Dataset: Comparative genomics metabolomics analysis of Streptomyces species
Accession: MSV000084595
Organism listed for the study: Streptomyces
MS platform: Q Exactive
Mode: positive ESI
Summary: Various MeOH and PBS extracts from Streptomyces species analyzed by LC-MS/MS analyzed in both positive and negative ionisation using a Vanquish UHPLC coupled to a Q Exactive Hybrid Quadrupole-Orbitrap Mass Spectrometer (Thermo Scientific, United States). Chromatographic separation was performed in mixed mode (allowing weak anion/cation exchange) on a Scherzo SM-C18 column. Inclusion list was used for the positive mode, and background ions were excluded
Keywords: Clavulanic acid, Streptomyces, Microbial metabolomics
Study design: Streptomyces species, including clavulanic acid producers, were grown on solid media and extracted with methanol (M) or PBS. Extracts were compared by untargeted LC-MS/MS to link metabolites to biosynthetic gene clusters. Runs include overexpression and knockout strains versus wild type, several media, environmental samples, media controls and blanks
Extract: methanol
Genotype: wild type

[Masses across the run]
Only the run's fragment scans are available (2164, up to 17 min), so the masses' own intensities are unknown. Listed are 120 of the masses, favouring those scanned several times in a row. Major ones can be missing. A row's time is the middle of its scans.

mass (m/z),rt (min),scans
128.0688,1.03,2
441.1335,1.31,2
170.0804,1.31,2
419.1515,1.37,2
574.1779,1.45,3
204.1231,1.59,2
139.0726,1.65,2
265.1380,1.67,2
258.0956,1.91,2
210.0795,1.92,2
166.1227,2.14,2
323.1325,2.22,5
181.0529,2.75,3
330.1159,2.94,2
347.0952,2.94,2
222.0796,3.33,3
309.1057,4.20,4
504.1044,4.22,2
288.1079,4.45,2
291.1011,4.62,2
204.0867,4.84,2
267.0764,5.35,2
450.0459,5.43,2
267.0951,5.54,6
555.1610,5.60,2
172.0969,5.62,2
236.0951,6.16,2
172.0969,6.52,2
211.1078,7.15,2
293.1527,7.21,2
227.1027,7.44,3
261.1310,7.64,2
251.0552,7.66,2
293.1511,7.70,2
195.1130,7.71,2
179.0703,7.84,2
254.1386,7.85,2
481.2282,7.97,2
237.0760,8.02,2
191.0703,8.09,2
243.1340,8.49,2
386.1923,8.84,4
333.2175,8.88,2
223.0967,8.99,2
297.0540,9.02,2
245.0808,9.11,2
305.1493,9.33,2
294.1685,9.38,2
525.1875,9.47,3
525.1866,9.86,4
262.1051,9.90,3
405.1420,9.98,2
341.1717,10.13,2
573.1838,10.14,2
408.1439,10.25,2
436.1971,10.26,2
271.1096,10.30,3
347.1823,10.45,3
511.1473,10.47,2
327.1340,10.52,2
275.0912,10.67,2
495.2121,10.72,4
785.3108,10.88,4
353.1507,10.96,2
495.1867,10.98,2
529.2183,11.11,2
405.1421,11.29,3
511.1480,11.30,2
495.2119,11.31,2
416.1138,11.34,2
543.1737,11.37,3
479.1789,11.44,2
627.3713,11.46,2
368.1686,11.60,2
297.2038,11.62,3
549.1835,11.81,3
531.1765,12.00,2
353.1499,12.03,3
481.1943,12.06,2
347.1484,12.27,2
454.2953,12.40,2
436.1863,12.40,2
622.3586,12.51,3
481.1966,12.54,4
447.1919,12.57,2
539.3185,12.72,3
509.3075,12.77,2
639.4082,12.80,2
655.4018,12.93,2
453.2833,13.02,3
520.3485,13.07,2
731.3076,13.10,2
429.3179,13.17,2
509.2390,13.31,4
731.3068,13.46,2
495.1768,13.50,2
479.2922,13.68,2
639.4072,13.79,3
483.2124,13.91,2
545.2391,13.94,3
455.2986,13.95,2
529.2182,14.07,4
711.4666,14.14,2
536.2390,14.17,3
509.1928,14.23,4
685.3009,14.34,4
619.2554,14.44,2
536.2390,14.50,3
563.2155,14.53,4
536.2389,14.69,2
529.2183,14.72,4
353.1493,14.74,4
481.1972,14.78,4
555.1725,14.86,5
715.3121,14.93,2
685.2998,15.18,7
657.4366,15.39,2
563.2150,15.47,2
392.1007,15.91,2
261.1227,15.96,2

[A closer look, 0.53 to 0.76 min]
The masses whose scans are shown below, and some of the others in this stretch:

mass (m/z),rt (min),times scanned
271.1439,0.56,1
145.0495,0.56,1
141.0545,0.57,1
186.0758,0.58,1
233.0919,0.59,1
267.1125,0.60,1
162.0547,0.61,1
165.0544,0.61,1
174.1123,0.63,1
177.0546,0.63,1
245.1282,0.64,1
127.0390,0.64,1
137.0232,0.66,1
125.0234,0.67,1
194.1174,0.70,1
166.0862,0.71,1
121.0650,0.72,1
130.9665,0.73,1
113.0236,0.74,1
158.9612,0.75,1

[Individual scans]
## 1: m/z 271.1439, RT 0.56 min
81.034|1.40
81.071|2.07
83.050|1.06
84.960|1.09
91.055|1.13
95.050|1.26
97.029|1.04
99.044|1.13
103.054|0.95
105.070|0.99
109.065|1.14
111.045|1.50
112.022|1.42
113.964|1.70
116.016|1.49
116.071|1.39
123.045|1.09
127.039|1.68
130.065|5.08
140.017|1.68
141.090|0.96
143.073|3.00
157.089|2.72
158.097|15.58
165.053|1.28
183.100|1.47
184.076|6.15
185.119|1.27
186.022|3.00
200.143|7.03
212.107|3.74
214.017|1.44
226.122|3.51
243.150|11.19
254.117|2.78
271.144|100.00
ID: Precursor loses NH3 to 254.117, CO to 243.150, CH3NO to 226.122. Fragments with one fitting formula: 158.097 C11H12N+, 130.065 C9H8N+, 123.045 C7H7O2+, 116.071 C5H10NO2+, 111.045 C6H7O2+, 109.065 C7H9O+, 105.070 C8H9+, 103.054 C8H7+, 97.029 C5H5O2+, 95.050 C6H7O+, 91.055 C7H7+.

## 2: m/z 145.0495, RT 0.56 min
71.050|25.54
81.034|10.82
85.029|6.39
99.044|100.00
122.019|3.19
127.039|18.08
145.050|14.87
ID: Ion formula C6H9O4+; adduct and structure open. Estimated probability 1.00.
Peak assignments:
  m/z 71.050 C4H7O+
  m/z 81.034 C5H5O+
  m/z 85.029 C4H5O2+
  m/z 99.044 C5H7O2+
  m/z 127.039 C6H7O3+
  m/z 145.050 precursor

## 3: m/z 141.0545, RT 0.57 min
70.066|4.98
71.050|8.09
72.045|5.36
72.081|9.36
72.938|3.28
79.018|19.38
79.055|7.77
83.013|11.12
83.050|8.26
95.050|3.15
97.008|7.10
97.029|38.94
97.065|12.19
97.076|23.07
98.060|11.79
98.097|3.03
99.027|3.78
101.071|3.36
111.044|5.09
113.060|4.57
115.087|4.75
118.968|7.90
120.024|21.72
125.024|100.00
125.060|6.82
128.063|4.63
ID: Ion formula C7H9O3+; adduct and structure open. Estimated probability 0.98.
Peak assignments:
  m/z 71.050 C4H7O+
  m/z 79.018 C5H3O+
  m/z 79.055 C6H7+
  m/z 83.013 C4H3O2+
  m/z 83.050 C5H7O+
  m/z 97.029 C5H5O2+
  m/z 97.065 C6H9O+
  m/z 111.044 C6H7O2+
  m/z 113.060 C6H9O2+
  m/z 125.024 C6H5O3+

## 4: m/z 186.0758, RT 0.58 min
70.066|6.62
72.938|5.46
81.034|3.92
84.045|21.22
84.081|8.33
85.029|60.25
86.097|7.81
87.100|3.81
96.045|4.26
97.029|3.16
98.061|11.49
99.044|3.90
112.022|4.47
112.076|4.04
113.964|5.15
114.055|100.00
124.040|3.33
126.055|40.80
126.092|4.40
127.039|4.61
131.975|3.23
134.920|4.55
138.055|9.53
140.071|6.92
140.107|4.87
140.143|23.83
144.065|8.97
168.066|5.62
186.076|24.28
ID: Ion formula C8H12NO4+; adduct and structure open. Estimated probability 1.00.
Peak assignments:
  m/z 70.066 C4H8N+
  m/z 84.045 C4H6NO+
  m/z 84.081 C5H10N+
  m/z 85.029 C4H5O2+
  m/z 86.097 C5H12N+
  m/z 96.045 C5H6NO+
  m/z 98.061 C5H8NO+
  m/z 112.076 C6H10NO+
  m/z 114.055 C5H8NO2+
  m/z 126.055 C6H8NO2+
  m/z 127.039 C6H7O3+
  m/z 138.055 C7H8NO2+
  m/z 140.071 C7H10NO2+
  m/z 144.065 C6H10NO3+
  m/z 168.066 C8H10NO3+
  m/z 186.076 precursor

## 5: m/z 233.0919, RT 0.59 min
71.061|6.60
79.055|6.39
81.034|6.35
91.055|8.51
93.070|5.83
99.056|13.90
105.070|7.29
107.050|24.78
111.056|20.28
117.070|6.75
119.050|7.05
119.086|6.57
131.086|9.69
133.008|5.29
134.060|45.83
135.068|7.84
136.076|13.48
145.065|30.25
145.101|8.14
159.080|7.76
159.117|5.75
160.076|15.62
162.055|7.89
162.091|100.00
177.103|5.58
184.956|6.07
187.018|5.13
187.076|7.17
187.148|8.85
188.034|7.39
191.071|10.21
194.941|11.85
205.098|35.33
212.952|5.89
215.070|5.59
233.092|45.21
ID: Best ion formula, uncertain: C12H13N2O3+. Estimated probability 0.79.
Peak assignments:
  m/z 71.061 C3H7N2+
  m/z 79.055 C6H7+
  m/z 81.034 C5H5O+
  m/z 91.055 C7H7+
  m/z 93.070 C7H9+
  m/z 99.056 C4H7N2O+
  m/z 105.070 C8H9+
  m/z 107.050 C7H7O+
  m/z 111.056 C5H7N2O+
  m/z 117.070 C9H9+
  m/z 119.050 C8H7O+
  m/z 119.086 C9H11+
  m/z 131.086 C10H11+
  m/z 134.060 C8H8NO+
  m/z 136.076 C8H10NO+
  m/z 145.065 C10H9O+
  m/z 145.101 C11H13+
  m/z 159.080 C11H11O+
  m/z 160.076 C10H10NO+
  m/z 162.055 C9H8NO2+
  m/z 162.091 C10H12NO+
  m/z 177.103 C10H13N2O+
  m/z 188.034 C10H6NO3+
  m/z 191.071 C11H11O3+
  m/z 205.098 C11H13N2O2+
  m/z 233.092 precursor

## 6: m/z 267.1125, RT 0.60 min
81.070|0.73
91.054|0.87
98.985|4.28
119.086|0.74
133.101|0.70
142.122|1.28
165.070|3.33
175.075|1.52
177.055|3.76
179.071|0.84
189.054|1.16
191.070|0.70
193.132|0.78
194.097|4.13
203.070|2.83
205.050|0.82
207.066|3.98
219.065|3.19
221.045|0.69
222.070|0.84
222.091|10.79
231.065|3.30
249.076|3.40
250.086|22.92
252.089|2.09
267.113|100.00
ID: Precursor loses NH3 to 250.086, CH3NO to 222.091. Ranked ion formulas (unconfirmed): C16H15N2O2+ 0.59. The first would be C16H14N2O2 as [M+H]+. If C16H15N2O2+: peaks explained: 250.086 C16H12NO2+, 222.091 C15H12NO+, 194.097 C14H12N+, 175.075 C11H11O2+, 165.070 C13H9+.

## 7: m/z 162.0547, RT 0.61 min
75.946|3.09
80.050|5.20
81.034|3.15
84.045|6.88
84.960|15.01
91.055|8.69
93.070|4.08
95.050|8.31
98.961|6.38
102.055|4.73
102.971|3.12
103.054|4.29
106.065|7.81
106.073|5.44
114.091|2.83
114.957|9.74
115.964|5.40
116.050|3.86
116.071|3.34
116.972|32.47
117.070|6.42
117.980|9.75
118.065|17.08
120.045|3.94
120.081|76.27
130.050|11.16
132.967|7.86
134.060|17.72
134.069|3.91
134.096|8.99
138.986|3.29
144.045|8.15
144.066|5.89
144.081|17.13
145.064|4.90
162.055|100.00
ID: Ion formula C9H8NO2+; adduct and structure open.

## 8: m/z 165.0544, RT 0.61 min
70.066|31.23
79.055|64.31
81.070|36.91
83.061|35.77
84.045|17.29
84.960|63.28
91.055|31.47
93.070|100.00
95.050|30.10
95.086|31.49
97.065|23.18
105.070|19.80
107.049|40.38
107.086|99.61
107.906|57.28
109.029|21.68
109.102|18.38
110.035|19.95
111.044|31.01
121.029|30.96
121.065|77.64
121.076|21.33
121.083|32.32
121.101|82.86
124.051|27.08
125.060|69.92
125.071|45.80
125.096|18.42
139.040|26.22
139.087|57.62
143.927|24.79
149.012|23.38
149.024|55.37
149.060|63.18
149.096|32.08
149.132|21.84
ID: Precursor loses CO2 to 121.065, C2H2O3 to 91.055, C3H2O3 to 79.055. Fragments with one fitting formula: 139.040 C7H7O3+, 125.060 C7H9O2+, 124.051 C5H6N3O+, 121.065 C8H9O+, 111.044 C6H7O2+, 110.035 C4H4N3O+, 109.029 C6H5O2+, 107.049 C7H7O+, 105.070 C8H9+, 97.065 C6H9O+, 95.050 C6H7O+, 93.070 C7H9+, 91.055 C7H7+, 84.045 C4H6NO+, 83.061 C4H7N2+, 81.070 C6H9+, 79.055 C6H7+.

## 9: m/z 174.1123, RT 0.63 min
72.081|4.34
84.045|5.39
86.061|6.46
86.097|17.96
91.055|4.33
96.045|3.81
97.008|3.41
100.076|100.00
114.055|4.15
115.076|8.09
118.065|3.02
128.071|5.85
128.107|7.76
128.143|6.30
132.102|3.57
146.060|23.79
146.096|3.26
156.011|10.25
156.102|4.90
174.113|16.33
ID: C8H16NO3+; most likely C8H15NO3 as [M+H]+. No structure assigned. Estimated probability 0.81.
Peak assignments:
  m/z 72.081 C4H10N+
  m/z 84.045 C4H6NO+
  m/z 86.061 C4H8NO+
  m/z 86.097 C5H12N+
  m/z 91.055 C7H7+
  m/z 100.076 C5H10NO+
  m/z 114.055 C5H8NO2+
  m/z 115.076 C6H11O2+
  m/z 128.071 C6H10NO2+
  m/z 128.107 C7H14NO+
  m/z 156.102 C8H14NO2+
  m/z 174.113 precursor

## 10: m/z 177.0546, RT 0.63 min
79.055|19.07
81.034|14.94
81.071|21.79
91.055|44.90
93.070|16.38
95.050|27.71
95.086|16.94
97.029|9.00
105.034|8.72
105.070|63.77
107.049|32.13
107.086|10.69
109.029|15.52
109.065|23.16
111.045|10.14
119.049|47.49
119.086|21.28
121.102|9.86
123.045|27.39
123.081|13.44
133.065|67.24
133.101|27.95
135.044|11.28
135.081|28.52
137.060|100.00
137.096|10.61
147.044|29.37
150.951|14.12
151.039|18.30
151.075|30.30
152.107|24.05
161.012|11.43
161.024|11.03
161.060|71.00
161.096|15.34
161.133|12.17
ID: Ion formula C10H9O3+; adduct and structure open. Estimated probability 1.00.
Peak assignments:
  m/z 79.055 C6H7+
  m/z 81.034 C5H5O+
  m/z 91.055 C7H7+
  m/z 93.070 C7H9+
  m/z 95.050 C6H7O+
  m/z 97.029 C5H5O2+
  m/z 105.034 C7H5O+
  m/z 105.070 C8H9+
  m/z 107.049 C7H7O+
  m/z 109.029 C6H5O2+
  m/z 111.045 C6H7O2+
  m/z 119.049 C8H7O+
  m/z 123.045 C7H7O2+
  m/z 133.065 C9H9O+
  m/z 135.044 C8H7O2+
  m/z 147.044 C9H7O2+
  m/z 151.039 C8H7O3+
  m/z 161.024 C9H5O3+

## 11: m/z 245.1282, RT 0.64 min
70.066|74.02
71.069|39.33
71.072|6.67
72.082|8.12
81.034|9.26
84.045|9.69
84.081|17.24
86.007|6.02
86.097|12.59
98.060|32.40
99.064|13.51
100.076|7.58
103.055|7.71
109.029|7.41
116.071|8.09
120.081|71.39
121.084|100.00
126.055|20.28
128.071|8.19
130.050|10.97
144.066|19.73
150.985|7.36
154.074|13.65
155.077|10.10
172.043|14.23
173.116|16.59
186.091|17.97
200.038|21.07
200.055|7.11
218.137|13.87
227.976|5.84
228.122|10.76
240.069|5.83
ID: Likely cyclo(L-Phe-D-Pro), O=C1NC(Cc2ccccc2)C(=O)N2CCCC12 or a close isomer (C14H16N2O2, [M+H]+). Some main peaks are unassigned, so the spectrum may be mixed.

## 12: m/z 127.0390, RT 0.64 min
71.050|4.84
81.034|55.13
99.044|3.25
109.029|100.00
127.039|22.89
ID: Ion formula C6H7O3+; adduct and structure open. Estimated probability 1.00.
Peak assignments:
  m/z 71.050 C4H7O+
  m/z 81.034 C5H5O+
  m/z 109.029 C6H5O2+
  m/z 127.039 precursor

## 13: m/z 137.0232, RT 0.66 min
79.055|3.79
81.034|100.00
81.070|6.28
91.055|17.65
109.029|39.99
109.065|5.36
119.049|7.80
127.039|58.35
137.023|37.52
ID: Ion formula C7H5O3+; adduct and structure open. Estimated probability 1.00.
Peak assignments:
  m/z 81.034 C5H5O+
  m/z 109.029 C6H5O2+
  m/z 137.023 precursor

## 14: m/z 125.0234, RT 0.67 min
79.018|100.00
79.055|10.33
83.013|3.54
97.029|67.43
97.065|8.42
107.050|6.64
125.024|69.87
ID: C6H5O3+; most likely C6H4O3 as [M+H]+. No structure assigned. Estimated probability 0.72.
Structure candidates for C6H4O3 [M+H]+, most likely first:
  2,5-Furandicarboxaldehyde, O=Cc1ccc(C=O)o1 0.12
  6-oxopyran-3-carbaldehyde, O=Cc1ccc(=O)oc1 0.04
  2-(5-oxofuran-2-ylidene)acetaldehyde, O=CC=C1C=CC(=O)O1 0.04
  7,8-dioxabicyclo[4.2.0]octa-1,3,5-trien-2-ol, Oc1cccc2ooc12 0.03
  other 0.77
Peak assignments:
  m/z 79.018 C5H3O+
  m/z 97.029 C5H5O2+
  m/z 125.024 precursor

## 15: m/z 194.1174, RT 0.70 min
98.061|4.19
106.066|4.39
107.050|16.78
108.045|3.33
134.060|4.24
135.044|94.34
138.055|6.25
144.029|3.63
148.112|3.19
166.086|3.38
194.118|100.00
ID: Ion formula C11H16NO2+; adduct and structure open. Estimated probability 0.99.
Peak assignments:
  m/z 98.061 C5H8NO+
  m/z 106.066 C7H8N+
  m/z 107.050 C7H7O+
  m/z 134.060 C8H8NO+
  m/z 135.044 C8H7O2+
  m/z 138.055 C7H8NO2+
  m/z 194.118 precursor

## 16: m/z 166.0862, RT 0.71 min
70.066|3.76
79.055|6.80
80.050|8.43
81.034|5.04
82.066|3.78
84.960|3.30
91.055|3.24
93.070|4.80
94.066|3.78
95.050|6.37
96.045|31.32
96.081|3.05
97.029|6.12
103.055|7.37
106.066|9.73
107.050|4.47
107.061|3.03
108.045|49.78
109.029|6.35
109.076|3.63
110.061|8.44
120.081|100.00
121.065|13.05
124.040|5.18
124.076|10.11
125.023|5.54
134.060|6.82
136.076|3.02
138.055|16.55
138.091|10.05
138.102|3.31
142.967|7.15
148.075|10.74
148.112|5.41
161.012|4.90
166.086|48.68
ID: C9H12NO2+; most likely C9H11NO2 as [M+H]+. No structure assigned. Estimated probability 0.95.
Structure candidates for C9H11NO2 [M+H]+, most likely first:
  Phenylalanine, NC(Cc1ccccc1)C(=O)O 0.47
  other 0.53
Peak assignments:
  m/z 79.055 C6H7+
  m/z 80.050 C5H6N+
  m/z 81.034 C5H5O+
  m/z 93.070 C7H9+
  m/z 95.050 C6H7O+
  m/z 96.045 C5H6NO+
  m/z 97.029 C5H5O2+
  m/z 103.055 C8H7+
  m/z 106.066 C7H8N+
  m/z 107.050 C7H7O+
  m/z 108.045 C6H6NO+
  m/z 109.029 C6H5O2+
  m/z 110.061 C6H8NO+
  m/z 120.081 C8H10N+
  m/z 121.065 C8H9O+
  m/z 124.040 C6H6NO2+
  m/z 124.076 C7H10NO+
  m/z 134.060 C8H8NO+
  m/z 138.055 C7H8NO2+
  m/z 138.091 C8H12NO+
  m/z 148.075 C9H10NO+
  m/z 166.086 precursor

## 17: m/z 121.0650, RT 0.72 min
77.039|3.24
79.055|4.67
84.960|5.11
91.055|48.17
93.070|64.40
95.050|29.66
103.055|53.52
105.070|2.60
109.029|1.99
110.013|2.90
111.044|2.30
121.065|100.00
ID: Ion formula C8H9O+; adduct and structure open. Estimated probability 1.00. Likely class: Benzene and substituted derivatives.
Peak assignments:
  m/z 77.039 C6H5+
  m/z 79.055 C6H7+
  m/z 91.055 C7H7+
  m/z 93.070 C7H9+
  m/z 95.050 C6H7O+
  m/z 103.055 C8H7+
  m/z 121.065 precursor

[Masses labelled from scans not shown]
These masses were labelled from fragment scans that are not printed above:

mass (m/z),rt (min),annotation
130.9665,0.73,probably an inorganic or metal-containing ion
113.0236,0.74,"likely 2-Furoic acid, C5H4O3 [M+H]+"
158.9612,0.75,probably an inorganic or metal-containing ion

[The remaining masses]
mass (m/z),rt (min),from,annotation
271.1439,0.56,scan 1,unknown
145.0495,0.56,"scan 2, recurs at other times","C6H9O4+ (perhaps background, or a peak's tail)"
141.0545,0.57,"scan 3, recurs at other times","C7H9O3+ (perhaps background, or a peak's tail)"
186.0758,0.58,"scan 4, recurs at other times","C8H12NO4+ (perhaps background, or a peak's tail)"
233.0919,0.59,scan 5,tentatively C12H13N2O3+
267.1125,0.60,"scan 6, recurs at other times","unknown (perhaps background, or a peak's tail)"
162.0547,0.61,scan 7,probably C9H8NO2+
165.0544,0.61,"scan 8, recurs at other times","unknown (perhaps background, or a peak's tail)"
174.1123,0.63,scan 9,probably C8H15NO3 [M+H]+
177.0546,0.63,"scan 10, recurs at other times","C10H9O3+ (perhaps background, or a peak's tail)"
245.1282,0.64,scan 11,"likely cyclo(L-Phe-D-Pro) or an isomer, C14H16N2O2 [M+H]+ (the spectrum may be mixed)"
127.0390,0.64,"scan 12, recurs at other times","C6H7O3+ (perhaps background, or a peak's tail)"
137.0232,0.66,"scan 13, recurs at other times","C7H5O3+ (perhaps background, or a peak's tail)"
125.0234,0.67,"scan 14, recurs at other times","probably C6H4O3 [M+H]+ (perhaps background, or a peak's tail)"
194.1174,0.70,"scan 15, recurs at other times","C11H16NO2+ (perhaps background, or a peak's tail)"
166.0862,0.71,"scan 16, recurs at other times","probably C9H11NO2 [M+H]+ (perhaps background, or a peak's tail)"
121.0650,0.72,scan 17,C8H9O+